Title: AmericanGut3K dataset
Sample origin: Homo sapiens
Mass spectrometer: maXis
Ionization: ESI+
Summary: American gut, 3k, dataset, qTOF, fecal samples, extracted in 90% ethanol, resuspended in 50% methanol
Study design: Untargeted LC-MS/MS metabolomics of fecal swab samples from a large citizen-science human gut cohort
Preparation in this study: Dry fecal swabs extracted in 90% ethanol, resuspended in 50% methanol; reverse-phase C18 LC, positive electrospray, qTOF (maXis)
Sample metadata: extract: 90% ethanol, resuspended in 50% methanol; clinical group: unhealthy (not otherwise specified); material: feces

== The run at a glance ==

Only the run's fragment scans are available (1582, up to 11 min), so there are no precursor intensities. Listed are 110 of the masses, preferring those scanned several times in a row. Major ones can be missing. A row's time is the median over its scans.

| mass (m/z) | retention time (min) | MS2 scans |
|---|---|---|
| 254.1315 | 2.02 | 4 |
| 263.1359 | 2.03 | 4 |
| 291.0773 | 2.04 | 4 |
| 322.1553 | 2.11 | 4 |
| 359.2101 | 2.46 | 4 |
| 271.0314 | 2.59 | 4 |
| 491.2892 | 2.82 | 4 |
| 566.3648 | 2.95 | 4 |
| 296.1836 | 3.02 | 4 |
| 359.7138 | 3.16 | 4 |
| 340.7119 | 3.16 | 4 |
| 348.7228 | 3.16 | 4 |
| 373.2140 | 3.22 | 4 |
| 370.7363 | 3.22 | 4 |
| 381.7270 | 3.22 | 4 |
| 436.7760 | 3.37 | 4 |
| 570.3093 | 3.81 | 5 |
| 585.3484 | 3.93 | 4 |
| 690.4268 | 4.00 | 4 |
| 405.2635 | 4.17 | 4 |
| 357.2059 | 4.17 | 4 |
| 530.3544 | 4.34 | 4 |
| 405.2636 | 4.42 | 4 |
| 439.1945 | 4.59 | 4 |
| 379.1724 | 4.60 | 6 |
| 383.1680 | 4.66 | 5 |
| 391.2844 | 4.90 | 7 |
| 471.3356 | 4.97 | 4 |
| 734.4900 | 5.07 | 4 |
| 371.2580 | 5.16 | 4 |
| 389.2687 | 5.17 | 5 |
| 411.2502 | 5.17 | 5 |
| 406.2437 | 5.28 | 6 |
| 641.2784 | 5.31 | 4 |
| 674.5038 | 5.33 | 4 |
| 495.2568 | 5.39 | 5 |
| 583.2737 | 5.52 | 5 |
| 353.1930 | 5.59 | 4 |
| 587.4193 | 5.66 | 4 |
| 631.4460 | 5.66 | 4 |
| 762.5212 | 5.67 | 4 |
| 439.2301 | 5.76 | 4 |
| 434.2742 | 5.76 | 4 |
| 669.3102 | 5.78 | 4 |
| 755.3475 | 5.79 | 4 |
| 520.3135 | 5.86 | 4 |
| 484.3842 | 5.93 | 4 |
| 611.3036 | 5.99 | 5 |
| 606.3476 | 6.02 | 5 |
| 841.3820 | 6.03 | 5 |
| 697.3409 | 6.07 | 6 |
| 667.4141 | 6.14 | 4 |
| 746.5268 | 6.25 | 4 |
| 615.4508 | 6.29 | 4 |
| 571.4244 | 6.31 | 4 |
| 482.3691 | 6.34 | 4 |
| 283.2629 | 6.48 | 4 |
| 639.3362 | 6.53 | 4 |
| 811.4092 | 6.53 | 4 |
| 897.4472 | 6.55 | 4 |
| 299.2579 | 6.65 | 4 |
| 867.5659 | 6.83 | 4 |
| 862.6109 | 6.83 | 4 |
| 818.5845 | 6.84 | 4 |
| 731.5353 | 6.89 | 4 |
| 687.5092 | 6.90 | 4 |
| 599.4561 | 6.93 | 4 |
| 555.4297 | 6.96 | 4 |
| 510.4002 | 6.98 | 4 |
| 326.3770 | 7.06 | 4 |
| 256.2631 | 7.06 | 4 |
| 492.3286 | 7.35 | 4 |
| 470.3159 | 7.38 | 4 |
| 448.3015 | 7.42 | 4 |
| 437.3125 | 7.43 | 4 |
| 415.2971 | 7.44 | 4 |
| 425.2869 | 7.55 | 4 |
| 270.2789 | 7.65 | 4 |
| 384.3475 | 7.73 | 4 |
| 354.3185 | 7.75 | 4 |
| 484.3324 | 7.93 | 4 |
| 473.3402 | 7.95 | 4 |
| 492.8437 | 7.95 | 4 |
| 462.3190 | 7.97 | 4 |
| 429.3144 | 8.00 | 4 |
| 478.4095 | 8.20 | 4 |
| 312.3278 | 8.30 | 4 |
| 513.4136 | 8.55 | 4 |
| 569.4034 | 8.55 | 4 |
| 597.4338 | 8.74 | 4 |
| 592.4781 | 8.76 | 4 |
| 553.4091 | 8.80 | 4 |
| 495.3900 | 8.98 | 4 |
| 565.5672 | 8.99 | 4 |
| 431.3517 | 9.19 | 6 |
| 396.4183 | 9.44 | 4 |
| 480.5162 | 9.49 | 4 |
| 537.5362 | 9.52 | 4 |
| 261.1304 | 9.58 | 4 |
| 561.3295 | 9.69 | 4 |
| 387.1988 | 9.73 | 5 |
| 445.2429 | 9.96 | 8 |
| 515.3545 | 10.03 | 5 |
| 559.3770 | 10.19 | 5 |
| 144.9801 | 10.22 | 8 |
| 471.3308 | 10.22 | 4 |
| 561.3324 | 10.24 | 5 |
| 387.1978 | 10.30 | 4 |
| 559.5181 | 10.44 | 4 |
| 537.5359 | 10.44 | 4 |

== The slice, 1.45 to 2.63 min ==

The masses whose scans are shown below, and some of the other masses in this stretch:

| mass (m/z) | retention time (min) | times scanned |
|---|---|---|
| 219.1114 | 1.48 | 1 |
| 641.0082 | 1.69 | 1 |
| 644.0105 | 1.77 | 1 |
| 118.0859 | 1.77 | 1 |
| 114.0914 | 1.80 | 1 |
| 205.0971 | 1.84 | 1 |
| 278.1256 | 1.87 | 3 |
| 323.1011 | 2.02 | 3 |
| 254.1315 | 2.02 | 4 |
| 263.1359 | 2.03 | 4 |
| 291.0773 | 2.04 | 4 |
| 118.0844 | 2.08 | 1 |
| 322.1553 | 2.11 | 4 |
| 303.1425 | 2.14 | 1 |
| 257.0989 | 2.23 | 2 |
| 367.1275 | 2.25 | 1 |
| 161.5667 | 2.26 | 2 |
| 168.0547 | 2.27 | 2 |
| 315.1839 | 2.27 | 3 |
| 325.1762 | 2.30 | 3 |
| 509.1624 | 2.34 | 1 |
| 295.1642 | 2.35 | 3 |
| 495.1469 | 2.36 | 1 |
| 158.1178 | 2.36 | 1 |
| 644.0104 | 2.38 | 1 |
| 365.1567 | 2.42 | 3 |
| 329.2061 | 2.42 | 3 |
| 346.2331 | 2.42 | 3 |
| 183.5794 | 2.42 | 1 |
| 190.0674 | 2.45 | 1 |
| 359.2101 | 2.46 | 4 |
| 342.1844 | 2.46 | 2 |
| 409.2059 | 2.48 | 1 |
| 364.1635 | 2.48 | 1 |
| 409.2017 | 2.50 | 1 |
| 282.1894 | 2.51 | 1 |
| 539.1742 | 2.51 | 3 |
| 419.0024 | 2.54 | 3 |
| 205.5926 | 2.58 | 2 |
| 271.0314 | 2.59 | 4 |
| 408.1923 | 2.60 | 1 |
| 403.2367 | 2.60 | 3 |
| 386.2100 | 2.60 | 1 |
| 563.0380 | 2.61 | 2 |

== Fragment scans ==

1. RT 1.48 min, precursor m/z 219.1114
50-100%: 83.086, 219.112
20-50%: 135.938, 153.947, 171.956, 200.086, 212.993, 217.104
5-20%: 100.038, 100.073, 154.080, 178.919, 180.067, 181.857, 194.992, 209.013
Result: Ion formula probably C12H15N2O2+. A better scan would help confirm this.

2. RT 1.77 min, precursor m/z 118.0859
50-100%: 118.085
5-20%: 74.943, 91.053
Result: The ion is C5H12NO2+. A better scan would help confirm this.

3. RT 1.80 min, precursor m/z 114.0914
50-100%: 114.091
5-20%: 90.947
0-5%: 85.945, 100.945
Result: The ion is C6H12NO+.

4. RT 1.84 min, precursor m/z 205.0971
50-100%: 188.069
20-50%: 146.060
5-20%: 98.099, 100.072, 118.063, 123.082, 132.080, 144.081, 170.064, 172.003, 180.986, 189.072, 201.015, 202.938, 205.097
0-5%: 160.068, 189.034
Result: Likely Tryptophan, NC(Cc1c[nH]c2ccccc12)C(=O)O (C11H12N2O2, [M+H]+). A better scan would help confirm this.
Structure candidates for C11H12N2O2 [M+H]+, most likely first: Tryptophan, NC(Cc1c[nH]c2ccccc12)C(=O)O (84%); something else (16%)
Peak formulas, by exact mass: 132.080 C9H10N+ (*Cc1c[nH]c2ccccc12); 144.081 C10H10N+ loss of CH3NO2; 146.060 C9H8NO+ loss of C2H5NO; 188.069 C11H10NO2+ loss of NH3; 205.097 precursor

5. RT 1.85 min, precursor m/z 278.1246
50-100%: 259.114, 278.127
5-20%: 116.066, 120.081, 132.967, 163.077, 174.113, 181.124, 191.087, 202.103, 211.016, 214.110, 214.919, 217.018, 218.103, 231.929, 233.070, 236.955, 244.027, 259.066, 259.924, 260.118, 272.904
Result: Ion formula probably C12H16N5O3+. This ion alone may not settle the call.

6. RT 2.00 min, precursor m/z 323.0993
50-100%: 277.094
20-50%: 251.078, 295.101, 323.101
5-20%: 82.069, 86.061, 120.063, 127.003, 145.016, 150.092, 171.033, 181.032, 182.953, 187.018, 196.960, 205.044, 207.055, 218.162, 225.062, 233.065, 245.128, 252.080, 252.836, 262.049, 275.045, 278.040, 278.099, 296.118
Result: [M+H]+ of C11H19N2O7P; best candidate, uncertain: CC(C)(C)c1onc(OCP(=O)(O)O)c1CC(N)C(=O)O. A better scan would help confirm this.
Structure candidates for C11H19N2O7P [M+H]+, most likely first: CC(C)(C)c1onc(OCP(=O)(O)O)c1CC(N)C(=O)O (51%); something else (49%)
Peak formulas, by exact mass: 86.061 C4H8NO+; 127.003 C5H3O4+; 196.960 C2H2N2O7P+; 225.062 C6H14N2O5P+ loss of C5H6O2; 251.078 C8H16N2O5P+ loss of C3H4O2; 277.094 C10H18N2O5P+ loss of CH2O2; 323.101 precursor

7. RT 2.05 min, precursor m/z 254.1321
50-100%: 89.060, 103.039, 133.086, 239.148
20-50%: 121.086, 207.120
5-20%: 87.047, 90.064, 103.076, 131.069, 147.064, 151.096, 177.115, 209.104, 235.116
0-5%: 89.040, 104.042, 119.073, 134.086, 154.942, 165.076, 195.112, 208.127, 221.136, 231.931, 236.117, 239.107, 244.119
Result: No annotation.

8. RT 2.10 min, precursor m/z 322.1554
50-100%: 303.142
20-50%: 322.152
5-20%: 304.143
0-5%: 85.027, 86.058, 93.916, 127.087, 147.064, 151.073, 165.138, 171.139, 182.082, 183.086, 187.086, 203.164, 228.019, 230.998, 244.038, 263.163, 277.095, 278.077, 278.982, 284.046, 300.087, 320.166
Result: Ion formula probably C19H20N3O2+. A better scan would help confirm this.

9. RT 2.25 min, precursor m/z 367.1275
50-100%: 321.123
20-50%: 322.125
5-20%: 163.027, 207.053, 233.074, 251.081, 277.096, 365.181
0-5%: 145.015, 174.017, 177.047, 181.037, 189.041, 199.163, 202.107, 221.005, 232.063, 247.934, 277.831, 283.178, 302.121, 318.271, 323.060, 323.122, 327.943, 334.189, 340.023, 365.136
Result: Ion formula probably C20H19N2O5+. A better scan would help confirm this.
Peak formulas, by exact mass: 207.053 C10H9NO4+•; 251.081 C15H11N2O2+; 277.096 C17H13N2O2+ loss of C3H6O3; 321.123 C19H17N2O3+ loss of CH2O2

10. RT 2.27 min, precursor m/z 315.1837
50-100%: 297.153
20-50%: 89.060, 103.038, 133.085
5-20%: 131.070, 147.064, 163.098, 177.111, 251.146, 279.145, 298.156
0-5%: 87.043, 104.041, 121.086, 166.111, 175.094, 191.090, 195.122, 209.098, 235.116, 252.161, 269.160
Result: Reads as magnesium adduct ion (MgC15H31O3S+).

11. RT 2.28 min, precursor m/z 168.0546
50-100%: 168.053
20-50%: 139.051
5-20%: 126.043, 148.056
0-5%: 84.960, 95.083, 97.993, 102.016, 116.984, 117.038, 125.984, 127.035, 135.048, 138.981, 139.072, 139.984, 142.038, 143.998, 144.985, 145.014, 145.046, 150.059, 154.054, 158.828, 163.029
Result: Neutral losses: C2H2O to 126.043.

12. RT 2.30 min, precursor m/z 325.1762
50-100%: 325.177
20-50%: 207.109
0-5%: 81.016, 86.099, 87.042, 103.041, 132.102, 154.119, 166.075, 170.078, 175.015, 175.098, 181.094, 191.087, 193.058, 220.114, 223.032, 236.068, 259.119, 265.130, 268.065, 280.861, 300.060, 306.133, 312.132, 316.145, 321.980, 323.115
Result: Ion formula probably C16H25N2O5+. A better scan would help confirm this.

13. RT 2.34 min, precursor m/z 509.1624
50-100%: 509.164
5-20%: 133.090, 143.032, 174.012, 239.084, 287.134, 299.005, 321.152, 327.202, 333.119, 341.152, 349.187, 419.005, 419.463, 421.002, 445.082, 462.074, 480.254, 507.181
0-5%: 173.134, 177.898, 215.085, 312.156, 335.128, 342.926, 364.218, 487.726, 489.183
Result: Ion formula probably C22H30NaO12+. A better scan would help confirm this.

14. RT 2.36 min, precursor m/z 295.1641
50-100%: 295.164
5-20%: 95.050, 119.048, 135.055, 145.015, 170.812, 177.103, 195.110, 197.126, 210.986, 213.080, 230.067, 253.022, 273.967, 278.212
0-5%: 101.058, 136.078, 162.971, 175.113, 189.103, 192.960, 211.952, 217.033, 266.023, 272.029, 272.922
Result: Ion formula probably C15H23N2O4+. A better scan would help confirm this.

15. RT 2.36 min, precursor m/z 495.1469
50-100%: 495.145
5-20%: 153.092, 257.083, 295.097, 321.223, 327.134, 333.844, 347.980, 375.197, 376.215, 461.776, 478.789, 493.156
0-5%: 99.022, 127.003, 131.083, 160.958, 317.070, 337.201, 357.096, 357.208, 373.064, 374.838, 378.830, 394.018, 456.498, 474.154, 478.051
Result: By mass alone: 153.092 C9H13O2+, 127.003 C5H3O4+.

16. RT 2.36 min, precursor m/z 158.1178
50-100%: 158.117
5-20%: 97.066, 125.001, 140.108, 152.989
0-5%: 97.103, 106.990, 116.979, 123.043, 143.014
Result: Ion C8H16NO2+, likely [M+H]+ of C8H15NO2; structure open.

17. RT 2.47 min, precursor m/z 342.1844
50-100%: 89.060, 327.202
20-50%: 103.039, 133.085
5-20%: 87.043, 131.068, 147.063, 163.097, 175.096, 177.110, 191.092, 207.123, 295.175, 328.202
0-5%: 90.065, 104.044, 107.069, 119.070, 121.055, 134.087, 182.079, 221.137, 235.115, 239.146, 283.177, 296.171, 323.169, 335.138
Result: Reads as magnesium adduct ion (MgC18H28N3S+).

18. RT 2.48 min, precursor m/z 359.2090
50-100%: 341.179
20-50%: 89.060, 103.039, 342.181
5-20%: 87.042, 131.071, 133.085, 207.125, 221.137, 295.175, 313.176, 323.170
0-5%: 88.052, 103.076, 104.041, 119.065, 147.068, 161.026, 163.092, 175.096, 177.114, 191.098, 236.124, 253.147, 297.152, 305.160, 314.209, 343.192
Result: Reads as magnesium adduct ion (MgC17H35O4S+).

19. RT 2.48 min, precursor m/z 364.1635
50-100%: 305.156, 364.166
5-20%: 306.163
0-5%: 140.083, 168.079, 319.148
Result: Ion formula probably C21H22N3O3+. A better scan would help confirm this.

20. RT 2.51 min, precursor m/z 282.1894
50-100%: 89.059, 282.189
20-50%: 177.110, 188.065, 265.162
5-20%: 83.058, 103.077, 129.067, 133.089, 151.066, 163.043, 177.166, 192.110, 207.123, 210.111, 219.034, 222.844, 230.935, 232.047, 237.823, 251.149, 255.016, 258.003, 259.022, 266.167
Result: Ion formula probably C12H28NO6+. A better scan would help confirm this.

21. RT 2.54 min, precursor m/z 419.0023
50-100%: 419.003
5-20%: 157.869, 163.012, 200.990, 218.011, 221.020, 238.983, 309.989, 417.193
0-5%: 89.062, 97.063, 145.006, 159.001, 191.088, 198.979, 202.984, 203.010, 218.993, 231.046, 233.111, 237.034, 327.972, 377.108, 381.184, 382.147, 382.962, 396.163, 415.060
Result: Ion formula probably C12H19Cl3NaO8+.

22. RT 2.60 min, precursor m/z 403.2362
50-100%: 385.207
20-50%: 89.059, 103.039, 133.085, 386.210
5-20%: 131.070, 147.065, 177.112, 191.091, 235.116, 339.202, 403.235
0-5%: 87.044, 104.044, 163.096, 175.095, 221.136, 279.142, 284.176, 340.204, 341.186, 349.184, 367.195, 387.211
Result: Reads as magnesium adduct ion (MgC14H36N4O6Na+).

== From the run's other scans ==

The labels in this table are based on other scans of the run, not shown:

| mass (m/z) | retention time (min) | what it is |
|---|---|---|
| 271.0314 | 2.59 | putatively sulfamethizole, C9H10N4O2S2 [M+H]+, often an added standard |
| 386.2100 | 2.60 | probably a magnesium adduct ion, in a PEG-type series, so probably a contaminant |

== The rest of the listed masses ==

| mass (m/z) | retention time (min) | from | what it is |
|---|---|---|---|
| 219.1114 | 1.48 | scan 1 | tentatively C12H15N2O2+ |
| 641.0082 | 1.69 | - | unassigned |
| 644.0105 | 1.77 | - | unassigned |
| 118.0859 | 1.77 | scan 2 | probably C5H12NO2+ |
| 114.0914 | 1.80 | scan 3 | probably C6H12NO+ |
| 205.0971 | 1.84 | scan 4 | likely Tryptophan, C11H12N2O2 [M+H]+ |
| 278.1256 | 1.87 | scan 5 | tentatively C12H16N5O3+ |
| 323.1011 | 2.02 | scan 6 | tentatively CC(C)(C)c1onc(OCP(=O)(O)O)c1CC(N)C(=O)O, C11H19N2O7P [M+H]+ |
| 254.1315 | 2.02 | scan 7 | unassigned |
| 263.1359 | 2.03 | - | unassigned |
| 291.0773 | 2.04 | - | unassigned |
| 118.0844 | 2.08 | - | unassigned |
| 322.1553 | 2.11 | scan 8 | tentatively C19H20N3O2+ |
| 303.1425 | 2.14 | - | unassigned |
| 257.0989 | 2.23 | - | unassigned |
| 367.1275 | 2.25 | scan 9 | tentatively C20H19N2O5+ |
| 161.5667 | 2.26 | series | probably an ethoxylated polymer, one of a series 44.026 Da apart in neutral mass |
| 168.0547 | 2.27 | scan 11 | unassigned |
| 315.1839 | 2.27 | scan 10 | probably a magnesium adduct ion, in a PEG-type series, so probably a contaminant |
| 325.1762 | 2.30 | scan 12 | tentatively C16H25N2O5+ |
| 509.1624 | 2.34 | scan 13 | tentatively C22H30NaO12+ |
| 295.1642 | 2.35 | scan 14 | tentatively C15H23N2O4+ |
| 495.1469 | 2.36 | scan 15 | unassigned |
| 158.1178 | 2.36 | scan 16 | probably C8H15NO2 [M+H]+ |
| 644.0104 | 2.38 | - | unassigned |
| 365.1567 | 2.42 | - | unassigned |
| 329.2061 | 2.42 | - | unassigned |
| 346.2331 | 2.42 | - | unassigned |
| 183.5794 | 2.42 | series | probably an ethoxylated polymer, one of a series 44.026 Da apart in neutral mass |
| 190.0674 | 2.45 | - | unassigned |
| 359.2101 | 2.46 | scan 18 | probably a magnesium adduct ion, in a PEG-type series, so probably a contaminant |
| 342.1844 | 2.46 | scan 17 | probably a magnesium adduct ion, in a PEG-type series, so probably a contaminant |
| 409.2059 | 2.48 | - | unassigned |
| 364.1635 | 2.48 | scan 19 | tentatively C21H22N3O3+ |
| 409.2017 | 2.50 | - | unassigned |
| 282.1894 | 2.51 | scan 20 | tentatively C12H28NO6+ |
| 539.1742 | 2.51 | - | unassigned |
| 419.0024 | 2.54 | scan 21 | tentatively C12H19Cl3NaO8+ |
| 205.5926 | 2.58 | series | probably an ethoxylated polymer, one of a series 44.026 Da apart in neutral mass |
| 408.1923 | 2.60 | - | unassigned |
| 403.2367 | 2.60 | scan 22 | probably a magnesium adduct ion, in a PEG-type series, so probably a contaminant |
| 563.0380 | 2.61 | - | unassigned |